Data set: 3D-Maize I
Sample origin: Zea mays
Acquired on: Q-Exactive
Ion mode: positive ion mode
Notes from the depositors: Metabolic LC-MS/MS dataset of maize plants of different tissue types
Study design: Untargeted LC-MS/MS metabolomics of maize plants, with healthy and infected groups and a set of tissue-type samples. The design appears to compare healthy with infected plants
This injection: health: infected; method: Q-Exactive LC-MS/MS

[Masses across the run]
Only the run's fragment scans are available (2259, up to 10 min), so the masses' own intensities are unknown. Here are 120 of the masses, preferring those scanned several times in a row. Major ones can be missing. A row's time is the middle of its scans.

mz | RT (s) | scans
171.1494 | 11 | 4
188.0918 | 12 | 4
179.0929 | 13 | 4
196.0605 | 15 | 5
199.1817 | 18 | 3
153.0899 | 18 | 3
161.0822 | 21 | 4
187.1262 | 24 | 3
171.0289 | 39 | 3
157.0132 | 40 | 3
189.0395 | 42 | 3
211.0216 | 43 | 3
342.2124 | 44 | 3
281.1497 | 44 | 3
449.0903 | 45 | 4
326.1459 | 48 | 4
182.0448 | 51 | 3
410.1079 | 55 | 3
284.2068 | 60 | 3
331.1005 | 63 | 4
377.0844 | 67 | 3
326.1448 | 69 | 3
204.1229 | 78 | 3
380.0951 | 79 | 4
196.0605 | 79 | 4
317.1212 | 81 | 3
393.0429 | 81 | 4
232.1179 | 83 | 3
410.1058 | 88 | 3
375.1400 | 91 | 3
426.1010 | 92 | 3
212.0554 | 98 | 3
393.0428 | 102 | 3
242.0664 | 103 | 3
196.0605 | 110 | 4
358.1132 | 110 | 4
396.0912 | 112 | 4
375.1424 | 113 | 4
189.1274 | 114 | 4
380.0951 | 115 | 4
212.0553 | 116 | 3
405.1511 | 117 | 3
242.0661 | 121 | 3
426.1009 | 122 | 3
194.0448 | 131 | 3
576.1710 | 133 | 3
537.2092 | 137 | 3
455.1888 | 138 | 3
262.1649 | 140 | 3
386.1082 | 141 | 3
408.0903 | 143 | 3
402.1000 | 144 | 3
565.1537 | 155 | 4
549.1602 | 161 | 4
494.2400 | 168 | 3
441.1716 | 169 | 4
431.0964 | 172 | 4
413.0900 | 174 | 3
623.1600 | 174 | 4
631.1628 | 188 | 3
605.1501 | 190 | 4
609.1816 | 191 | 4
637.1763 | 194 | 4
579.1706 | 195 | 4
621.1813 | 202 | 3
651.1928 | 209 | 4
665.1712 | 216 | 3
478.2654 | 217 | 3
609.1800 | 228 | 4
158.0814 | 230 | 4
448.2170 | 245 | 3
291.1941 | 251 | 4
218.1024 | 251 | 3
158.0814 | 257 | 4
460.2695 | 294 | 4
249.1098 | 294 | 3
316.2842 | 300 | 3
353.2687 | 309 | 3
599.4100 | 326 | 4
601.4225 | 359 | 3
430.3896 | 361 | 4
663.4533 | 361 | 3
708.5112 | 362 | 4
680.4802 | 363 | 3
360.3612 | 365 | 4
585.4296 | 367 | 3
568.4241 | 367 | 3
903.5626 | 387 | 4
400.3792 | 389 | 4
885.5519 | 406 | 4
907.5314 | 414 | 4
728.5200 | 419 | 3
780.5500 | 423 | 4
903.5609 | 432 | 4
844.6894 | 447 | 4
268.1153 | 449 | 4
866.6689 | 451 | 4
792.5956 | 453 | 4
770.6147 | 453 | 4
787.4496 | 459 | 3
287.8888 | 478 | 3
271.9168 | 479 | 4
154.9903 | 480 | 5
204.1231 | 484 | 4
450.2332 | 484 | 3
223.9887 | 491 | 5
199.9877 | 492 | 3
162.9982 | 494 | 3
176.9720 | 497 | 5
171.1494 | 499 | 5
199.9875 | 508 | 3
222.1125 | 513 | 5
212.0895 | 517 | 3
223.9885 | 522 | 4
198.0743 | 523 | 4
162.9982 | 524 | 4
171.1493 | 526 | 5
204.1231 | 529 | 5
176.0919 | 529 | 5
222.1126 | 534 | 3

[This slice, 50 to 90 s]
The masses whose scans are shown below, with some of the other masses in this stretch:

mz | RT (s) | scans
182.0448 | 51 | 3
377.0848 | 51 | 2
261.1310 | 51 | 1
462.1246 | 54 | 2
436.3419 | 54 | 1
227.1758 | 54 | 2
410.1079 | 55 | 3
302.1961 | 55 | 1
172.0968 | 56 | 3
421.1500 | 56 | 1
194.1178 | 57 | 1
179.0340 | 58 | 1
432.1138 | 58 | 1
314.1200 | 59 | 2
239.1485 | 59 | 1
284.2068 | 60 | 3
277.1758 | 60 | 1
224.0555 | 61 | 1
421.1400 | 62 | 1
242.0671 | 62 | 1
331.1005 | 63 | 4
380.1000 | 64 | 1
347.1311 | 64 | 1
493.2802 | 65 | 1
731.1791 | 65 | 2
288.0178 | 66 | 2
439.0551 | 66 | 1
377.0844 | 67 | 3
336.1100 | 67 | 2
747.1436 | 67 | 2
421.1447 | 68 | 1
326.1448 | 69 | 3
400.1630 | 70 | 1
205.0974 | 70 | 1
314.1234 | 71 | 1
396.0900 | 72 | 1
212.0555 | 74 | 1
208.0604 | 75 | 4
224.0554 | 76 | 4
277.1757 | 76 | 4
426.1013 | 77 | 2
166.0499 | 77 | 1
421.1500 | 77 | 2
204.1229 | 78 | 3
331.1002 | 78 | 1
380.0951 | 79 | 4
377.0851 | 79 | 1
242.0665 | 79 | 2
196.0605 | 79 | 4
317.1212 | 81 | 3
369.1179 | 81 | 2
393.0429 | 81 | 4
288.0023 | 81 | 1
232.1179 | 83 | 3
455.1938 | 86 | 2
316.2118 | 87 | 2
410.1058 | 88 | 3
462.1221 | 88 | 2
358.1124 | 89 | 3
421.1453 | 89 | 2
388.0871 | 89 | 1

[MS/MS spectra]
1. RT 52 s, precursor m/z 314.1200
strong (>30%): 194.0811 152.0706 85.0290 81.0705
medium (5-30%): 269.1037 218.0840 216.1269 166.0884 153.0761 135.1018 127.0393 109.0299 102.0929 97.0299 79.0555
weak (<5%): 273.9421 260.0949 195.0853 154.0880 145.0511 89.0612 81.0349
Formula candidates: C18H17FNO3+, score 0.13. Small ions: 135.1018 C6H15O3+, 85.0290 C4H5O2+, 81.0705 C6H9+.

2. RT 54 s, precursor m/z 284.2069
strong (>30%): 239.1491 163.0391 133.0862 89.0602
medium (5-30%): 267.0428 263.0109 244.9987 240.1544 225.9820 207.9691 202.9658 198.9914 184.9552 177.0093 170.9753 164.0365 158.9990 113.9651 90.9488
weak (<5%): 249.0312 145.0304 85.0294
Likely formula C12H26O6 ([M+NH4]+, ion C12H30NO6+). This scan alone may not settle the call. Estimated probability 0.86.
Assigned peaks: 239.1491 C10H23O6+ | 133.0862 C6H13O3+ | 89.0602 C4H9O2+ | 85.0294 C4H5O2+
Possible structures for C12H26O6 [M+NH4]+ (probability): 3,6,9,12,15-Pentaoxaheptadecan-1-ol, CCOCCOCCOCCOCCOCCO (0.49) | not listed (0.51)

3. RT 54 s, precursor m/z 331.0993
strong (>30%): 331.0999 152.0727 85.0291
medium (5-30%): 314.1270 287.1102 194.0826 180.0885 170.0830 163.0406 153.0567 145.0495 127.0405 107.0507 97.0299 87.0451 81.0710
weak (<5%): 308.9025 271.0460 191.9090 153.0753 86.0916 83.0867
The ion is C12H20NaO9+. Another ion of the same compound would help confirm this.

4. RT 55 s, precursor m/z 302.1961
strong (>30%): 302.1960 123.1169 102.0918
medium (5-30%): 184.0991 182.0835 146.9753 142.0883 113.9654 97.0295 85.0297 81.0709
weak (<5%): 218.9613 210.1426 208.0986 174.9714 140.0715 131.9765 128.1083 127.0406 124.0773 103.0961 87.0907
Best ion formula, uncertain: C15H28NO5+. This scan alone may not settle the call. Estimated probability 0.82.
Assigned peaks: 302.1960 C15H28NO5+ precursor | 140.0715 C7H10NO2+ | 123.1169 C9H15+ | 102.0918 C5H12NO+ | 97.0295 C5H5O2+ | 81.0709 C6H9+
Possible structures for C15H27NO5 [M+H]+ (probability): CC1(C)CC(OC(=O)CCC(=O)O)CC(C)(C)N1CCO (0.09) | CCON1C(C)(C)CC(OC(=O)CCC(=O)O)CC1(C)C (0.03) | not listed (0.88)

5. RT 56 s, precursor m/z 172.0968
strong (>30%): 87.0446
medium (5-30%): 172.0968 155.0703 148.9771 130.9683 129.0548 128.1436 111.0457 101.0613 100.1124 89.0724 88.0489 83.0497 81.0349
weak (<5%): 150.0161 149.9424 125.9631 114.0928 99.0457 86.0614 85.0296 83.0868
Best ion formula, uncertain: C8H14NO3+. This scan alone may not settle the call. Estimated probability 0.78.
Assigned peaks: 172.0968 C8H14NO3+ precursor | 155.0703 C8H11O3+ | 129.0548 C6H9O3+ | 100.1124 C6H14N+ | 87.0446 C4H7O2+ | 83.0497 C5H7O+

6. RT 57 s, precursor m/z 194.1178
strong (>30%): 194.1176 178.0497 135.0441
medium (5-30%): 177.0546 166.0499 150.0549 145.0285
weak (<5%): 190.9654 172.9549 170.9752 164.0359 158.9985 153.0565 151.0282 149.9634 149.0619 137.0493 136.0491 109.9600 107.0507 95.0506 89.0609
Best ion formula, uncertain: C11H16NO2+. Estimated probability 0.52.
Assigned peaks: 194.1176 C11H16NO2+ precursor | 150.0549 C8H8NO2+ | 135.0441 C8H7O2+

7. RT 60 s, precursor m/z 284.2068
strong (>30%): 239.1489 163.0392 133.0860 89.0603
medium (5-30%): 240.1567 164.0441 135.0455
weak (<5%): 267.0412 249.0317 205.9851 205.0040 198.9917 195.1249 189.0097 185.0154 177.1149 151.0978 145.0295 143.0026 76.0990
Tentatively 3,6,9,12,15-Pentaoxaheptadecan-1-ol, CCOCCOCCOCCOCCOCCO (C12H26O6, [M+NH4]+). This scan alone may not settle the call. Estimated probability 0.50.
Assigned peaks: 239.1489 C10H23O6+ | 133.0860 C6H13O3+ | 89.0603 C4H9O2+
Possible structures for C12H26O6 [M+NH4]+ (probability): 3,6,9,12,15-Pentaoxaheptadecan-1-ol, CCOCCOCCOCCOCCOCCO (0.50) | not listed (0.50)

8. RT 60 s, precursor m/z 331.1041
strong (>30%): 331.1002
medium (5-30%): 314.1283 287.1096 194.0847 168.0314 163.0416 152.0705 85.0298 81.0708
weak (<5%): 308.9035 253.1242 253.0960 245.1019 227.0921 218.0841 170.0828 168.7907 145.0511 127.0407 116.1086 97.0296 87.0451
Small ions: 87.0451 C4H7O2+, 81.0708 C6H9+.

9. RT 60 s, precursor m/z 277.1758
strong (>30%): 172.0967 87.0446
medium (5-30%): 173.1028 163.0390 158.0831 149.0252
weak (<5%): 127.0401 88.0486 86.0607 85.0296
Best ion formula, uncertain: C12H25N2O5+. Estimated probability 0.90.
Assigned peaks: 172.0967 C8H14NO3+ | 87.0446 C4H7O2+

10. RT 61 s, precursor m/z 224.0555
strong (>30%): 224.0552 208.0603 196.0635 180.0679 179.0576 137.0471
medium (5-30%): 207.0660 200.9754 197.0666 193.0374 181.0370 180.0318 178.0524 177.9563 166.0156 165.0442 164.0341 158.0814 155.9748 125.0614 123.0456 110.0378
The ion is C10H10NO5+. This scan alone may not settle the call.

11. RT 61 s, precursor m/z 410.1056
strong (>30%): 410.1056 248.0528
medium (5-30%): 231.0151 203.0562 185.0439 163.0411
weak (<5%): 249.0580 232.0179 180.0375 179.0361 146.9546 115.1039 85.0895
Best ion formula, uncertain: C16H21NNaO10+. Estimated probability 0.66.
Assigned peaks: 410.1056 C16H21NNaO10+ precursor | 248.0528 C10H11NNaO5+ | 231.0151 C8H7O8+ | 203.0562 C8H11O6+ | 185.0439 C8H9O5+

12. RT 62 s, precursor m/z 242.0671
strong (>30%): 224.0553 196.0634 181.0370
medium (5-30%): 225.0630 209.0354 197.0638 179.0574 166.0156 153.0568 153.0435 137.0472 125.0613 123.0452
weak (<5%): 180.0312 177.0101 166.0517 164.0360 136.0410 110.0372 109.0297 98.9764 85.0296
Best ion formula, uncertain: C10H12NO6+. May be an in-source fragment. Estimated probability 0.89.
Assigned peaks: 225.0630 C10H11NO5+• | 224.0553 C10H10NO5+ | 181.0370 C8H7NO4+• | 179.0574 C9H9NO3+• | 137.0472 C7H7NO2+• | 123.0452 C7H7O2+

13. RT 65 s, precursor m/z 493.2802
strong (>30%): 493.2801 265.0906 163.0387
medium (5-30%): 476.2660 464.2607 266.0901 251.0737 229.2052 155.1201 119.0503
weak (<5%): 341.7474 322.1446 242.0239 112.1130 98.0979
Best ion formula, uncertain: C28H37N4O4+. This scan alone may not settle the call. Estimated probability 0.71.
Assigned peaks: 493.2801 C28H37N4O4+ precursor | 322.1446 C20H20NO3+ | 265.0906 C20H11N+• | 163.0387 C9H7O3+ | 119.0503 C8H7O+ | 112.1130 C7H14N+
Possible structures for C28H36N4O4 [M+H]+ (probability): O=C1C2c3cc(ccc3OC2c2ccc(O)cc2)C2CC(O)=NCCCN1CCCCNCCCN2 (0.23) | O=C1CC2NCCCCNCCCN(CCCN1)C(=O)C1c3cc2ccc3OC1c1ccc(O)cc1 (0.05) | O=C1CC2NCCCNCCCCN(CCCN1)C(=O)C=Cc1ccc(O)c(c1)Oc1ccc2cc1 (0.05) | O=C1CC2NCCCNCCCCN(CCCN1)C(=O)C1c3c(cccc32)OC1c1ccc(O)cc1 (0.04) | not listed (0.63)

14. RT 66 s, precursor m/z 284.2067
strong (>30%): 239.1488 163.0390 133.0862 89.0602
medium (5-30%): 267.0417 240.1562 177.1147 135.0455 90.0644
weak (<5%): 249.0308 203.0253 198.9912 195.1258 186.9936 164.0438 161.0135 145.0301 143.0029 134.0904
Likely formula C12H26O6 ([M+NH4]+, ion C12H30NO6+). This scan alone may not settle the call. Estimated probability 0.87.
Assigned peaks: 239.1488 C10H23O6+ | 133.0862 C6H13O3+ | 89.0602 C4H9O2+
Possible structures for C12H26O6 [M+NH4]+ (probability): 3,6,9,12,15-Pentaoxaheptadecan-1-ol, CCOCCOCCOCCOCCOCCO (0.44) | not listed (0.56)

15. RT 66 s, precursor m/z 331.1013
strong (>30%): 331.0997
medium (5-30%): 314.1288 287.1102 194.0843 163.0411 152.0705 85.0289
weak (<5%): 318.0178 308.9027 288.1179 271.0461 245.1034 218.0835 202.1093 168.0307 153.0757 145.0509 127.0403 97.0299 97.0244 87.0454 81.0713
Best ion formula, uncertain: C12H20NaO9+.

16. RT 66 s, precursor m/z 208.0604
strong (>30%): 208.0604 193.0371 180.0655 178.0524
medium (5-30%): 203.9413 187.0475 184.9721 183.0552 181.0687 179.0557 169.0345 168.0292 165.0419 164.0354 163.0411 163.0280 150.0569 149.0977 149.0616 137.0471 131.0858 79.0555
Best ion formula, uncertain: C10H10NO4+. Estimated probability 0.64.
Assigned peaks: 208.0604 C10H10NO4+ precursor | 193.0371 C9H7NO4+• | 180.0655 C9H10NO3+ | 168.0292 C7H6NO4+ | 165.0419 C8H7NO3+• | 164.0354 C8H6NO3+ | 137.0471 C7H7NO2+•

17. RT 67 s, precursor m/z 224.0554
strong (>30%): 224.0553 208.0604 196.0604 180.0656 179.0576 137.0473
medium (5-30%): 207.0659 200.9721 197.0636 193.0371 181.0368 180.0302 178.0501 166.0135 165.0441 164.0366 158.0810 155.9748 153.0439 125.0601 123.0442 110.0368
Best ion formula, uncertain: C10H10NO5+. Estimated probability 0.85.
Assigned peaks: 224.0553 C10H10NO5+ precursor | 196.0604 C9H10NO4+ | 193.0371 C9H7NO4+• | 181.0368 C8H7NO4+• | 180.0656 C9H10NO3+ | 180.0302 C8H6NO4+ | 179.0576 C9H9NO3+• | 178.0501 C9H8NO3+ | 166.0135 C7H4NO4+ | 137.0473 C7H7NO2+• | 125.0601 C7H9O2+ | 123.0442 C7H7O2+ | 110.0368 C6H6O2+•

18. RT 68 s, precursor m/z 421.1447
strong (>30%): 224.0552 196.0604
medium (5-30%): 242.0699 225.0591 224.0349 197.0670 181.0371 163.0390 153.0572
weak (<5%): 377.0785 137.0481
Likely COc1ccc2c(c1OC)OC(OC1OC(CO)C(O)C(O)C1O)C(=O)N2O or a close isomer (C16H21NO11, [M+NH4]+). Estimated probability 0.71. Class: Organooxygen compounds.
Assigned peaks: 242.0699 C13H10N2O3+• | 224.0552 C10H10NO5+ | 197.0670 C6H13O7+ | 196.0604 C9H10NO4+ | 181.0371 C8H7NO4+• | 163.0390 C9H7O3+

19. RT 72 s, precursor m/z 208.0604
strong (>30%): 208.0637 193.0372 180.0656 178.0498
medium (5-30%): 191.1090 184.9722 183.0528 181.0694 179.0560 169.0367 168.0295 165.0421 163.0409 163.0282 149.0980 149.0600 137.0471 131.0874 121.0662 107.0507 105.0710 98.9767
Formula candidates: C10H10NO4+, score 0.95. The first would be C10H9NO4 as [M+H]+. Assuming C10H10NO4+: assigned product ions: 180.0656 C9H10NO3+, 178.0498 C9H8NO3+, 168.0295 C7H6NO4+, 149.0600 C9H9O2+, 105.0710 C8H9+. Mass differences fit CO to 180.0656, CH2O to 178.0498.

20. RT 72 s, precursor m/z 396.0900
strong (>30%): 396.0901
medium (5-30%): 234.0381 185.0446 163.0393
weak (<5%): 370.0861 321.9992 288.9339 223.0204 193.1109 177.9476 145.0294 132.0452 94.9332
Tentatively DIMBOA + O-Hex, COc1ccc2c(c1)OC(OC1OC(CO)C(O)C(O)C1O)C(=O)N2O or a related isomer (C15H19NO10, [M+Na]+). This scan alone may not settle the call. Estimated probability 0.63.
Assigned peaks: 396.0901 C15H19NNaO10+ precursor | 370.0861 C14H19NaO10+• | 234.0381 C9H9NNaO5+ | 185.0446 C8H9O5+ | 163.0393 C9H7O3+ | 145.0294 C9H5O2+ | 132.0452 C8H6NO+

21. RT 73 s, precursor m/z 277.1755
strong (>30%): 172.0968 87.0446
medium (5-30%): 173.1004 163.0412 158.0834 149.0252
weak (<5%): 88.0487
Best ion formula, uncertain: C12H25N2O5+. Estimated probability 0.90.
Assigned peaks: 172.0968 C8H14NO3+ | 87.0446 C4H7O2+

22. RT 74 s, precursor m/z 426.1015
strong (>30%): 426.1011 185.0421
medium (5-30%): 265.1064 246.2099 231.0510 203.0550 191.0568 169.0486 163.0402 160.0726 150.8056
Likely formula C16H21NO11 ([M+Na]+, ion C16H21NNaO11+). This scan alone may not settle the call. Estimated probability 0.84.
Assigned peaks: 426.1011 C16H21NNaO11+ precursor | 231.0510 C9H11O7+ | 203.0550 C8H11O6+ | 185.0421 C6H10NaO5+ | 169.0486 C6H10NaO4+ | 163.0402 C9H7O3+
Possible structures for C16H21NO11 [M+Na]+ (probability): COc1ccc2c(c1OC)OC(OC1OC(CO)C(O)C(O)C1O)C(=O)N2O (0.38) | COc1ccc2c(c1)OC(O)(C1(O)C(O)OC(CO)C(O)C1O)C(=O)N2OC (0.04) | COc1cc2c(cc1OC)N(O)C(=O)C(OC1OC(CO)C(O)C(O)C1O)O2 (in silico) (0.03) | COc1c(CO)ccc2c1OC(OC1OC(CO)C(O)C(O)C1O)C(=O)N2O (0.03) | not listed (0.52)

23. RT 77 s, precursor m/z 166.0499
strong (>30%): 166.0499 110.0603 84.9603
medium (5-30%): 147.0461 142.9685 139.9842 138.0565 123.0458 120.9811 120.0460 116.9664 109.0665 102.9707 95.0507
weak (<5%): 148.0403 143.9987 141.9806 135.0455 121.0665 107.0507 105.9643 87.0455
The ion is C8H8NO3+. This scan alone may not settle the call. Some main peaks are unassigned, so the spectrum may be mixed.

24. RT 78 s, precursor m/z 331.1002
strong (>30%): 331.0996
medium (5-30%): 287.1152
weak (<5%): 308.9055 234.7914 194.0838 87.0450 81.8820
The ion is C12H20NaO9+. This scan alone may not settle the call.

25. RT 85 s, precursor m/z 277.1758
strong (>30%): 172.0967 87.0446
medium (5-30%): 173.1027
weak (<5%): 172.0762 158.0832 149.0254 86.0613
Best ion formula, uncertain: C12H25N2O5+. Estimated probability 0.90.
Assigned peaks: 172.0967 C8H14NO3+ | 87.0446 C4H7O2+

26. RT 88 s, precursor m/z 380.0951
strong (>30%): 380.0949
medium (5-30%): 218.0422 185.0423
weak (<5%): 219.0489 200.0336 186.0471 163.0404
Likely HMBOA + O-Hex, COc1ccc2c(c1)OC(OC1OC(CO)C(O)C(O)C1O)C(=O)N2 or a close isomer (C15H19NO9, [M+Na]+). Estimated probability 0.70.
Assigned peaks: 380.0949 C15H19NNaO9+ precursor | 219.0489 C6H12NaO7+ | 218.0422 C9H9NNaO4+ | 200.0336 C11H6NO3+ | 185.0423 C6H10NaO5+ | 163.0404 C9H7O3+

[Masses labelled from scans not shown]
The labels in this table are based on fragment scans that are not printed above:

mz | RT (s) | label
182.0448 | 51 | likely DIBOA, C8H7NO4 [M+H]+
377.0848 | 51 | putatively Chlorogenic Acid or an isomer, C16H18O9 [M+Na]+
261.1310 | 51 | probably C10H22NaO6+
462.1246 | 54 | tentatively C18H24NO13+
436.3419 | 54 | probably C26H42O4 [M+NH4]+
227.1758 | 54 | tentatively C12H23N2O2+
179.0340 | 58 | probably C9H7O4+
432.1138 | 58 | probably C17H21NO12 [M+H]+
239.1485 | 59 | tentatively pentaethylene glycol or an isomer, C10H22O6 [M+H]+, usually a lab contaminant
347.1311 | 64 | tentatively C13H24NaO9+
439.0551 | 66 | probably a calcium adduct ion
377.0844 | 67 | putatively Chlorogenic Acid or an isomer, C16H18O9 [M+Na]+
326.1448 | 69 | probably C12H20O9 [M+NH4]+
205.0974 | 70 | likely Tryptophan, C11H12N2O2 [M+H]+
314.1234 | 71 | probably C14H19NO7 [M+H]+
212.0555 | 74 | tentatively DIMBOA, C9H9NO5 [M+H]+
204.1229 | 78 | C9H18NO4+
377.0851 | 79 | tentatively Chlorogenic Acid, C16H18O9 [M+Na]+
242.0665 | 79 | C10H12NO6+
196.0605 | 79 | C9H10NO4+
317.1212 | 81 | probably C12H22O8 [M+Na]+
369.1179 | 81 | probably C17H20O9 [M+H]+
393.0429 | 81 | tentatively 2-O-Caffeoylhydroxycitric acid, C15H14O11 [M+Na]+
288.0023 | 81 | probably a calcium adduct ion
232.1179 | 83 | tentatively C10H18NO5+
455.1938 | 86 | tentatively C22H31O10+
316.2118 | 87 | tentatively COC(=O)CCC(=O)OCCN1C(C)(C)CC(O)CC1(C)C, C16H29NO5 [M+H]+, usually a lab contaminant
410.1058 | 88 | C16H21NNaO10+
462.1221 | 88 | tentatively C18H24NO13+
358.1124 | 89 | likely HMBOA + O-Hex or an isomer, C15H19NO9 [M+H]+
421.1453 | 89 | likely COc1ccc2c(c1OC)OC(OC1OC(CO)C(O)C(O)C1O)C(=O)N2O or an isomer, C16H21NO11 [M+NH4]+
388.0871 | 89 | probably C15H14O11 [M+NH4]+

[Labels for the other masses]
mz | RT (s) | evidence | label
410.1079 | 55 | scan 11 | tentatively C16H21NNaO10+
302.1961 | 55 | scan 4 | tentatively C15H28NO5+
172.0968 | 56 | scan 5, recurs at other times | tentatively C8H14NO3+ (perhaps background, or a peak's tail)
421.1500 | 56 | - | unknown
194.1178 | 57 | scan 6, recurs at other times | tentatively C11H16NO2+ (perhaps background, or a peak's tail)
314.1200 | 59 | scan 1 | unknown
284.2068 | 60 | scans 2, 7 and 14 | tentatively 3,6,9,12,15-Pentaoxaheptadecan-1-ol, C12H26O6 [M+NH4]+, usually a lab contaminant
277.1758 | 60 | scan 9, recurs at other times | tentatively C12H25N2O5+ (perhaps background, or a peak's tail)
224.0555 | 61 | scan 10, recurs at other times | probably C10H10NO5+ (perhaps background, or a peak's tail)
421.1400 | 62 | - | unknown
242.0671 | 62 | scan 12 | tentatively C10H12NO6+
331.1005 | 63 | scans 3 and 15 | probably C12H20NaO9+
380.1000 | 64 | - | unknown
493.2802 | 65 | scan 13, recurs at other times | tentatively C28H37N4O4+ (perhaps background, or a peak's tail)
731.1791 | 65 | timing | probably [2M+Na]+ of the molecule that gives 377.0844 (putatively Chlorogenic Acid or an isomer)
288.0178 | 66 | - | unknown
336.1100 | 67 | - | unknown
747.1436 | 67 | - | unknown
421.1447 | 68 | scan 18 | likely COc1ccc2c(c1OC)OC(OC1OC(CO)C(O)C(O)C1O)C(=O)N2O or an isomer, C16H21NO11 [M+NH4]+
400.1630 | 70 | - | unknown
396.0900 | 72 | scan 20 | tentatively DIMBOA + O-Hex or an isomer, C15H19NO10 [M+Na]+
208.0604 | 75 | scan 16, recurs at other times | tentatively C10H10NO4+ (perhaps background, or a peak's tail)
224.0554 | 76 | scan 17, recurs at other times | tentatively C10H10NO5+ (perhaps background, or a peak's tail)
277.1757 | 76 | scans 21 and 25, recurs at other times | tentatively C12H25N2O5+ (perhaps background, or a peak's tail)
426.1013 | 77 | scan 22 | probably C16H21NO11 [M+Na]+
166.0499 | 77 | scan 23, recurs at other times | probably C8H8NO3+ (the spectrum may be mixed) (perhaps background, or a peak's tail)
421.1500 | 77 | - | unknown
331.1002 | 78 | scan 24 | probably C12H20NaO9+
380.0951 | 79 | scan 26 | likely HMBOA + O-Hex or an isomer, C15H19NO9 [M+Na]+

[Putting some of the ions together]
- At 67 s, 2 masses probably come from one molecule, putatively Chlorogenic Acid or an isomer (C16H18O9): 377.0844 [M+Na]+ and 731.1791 [2M+Na]+.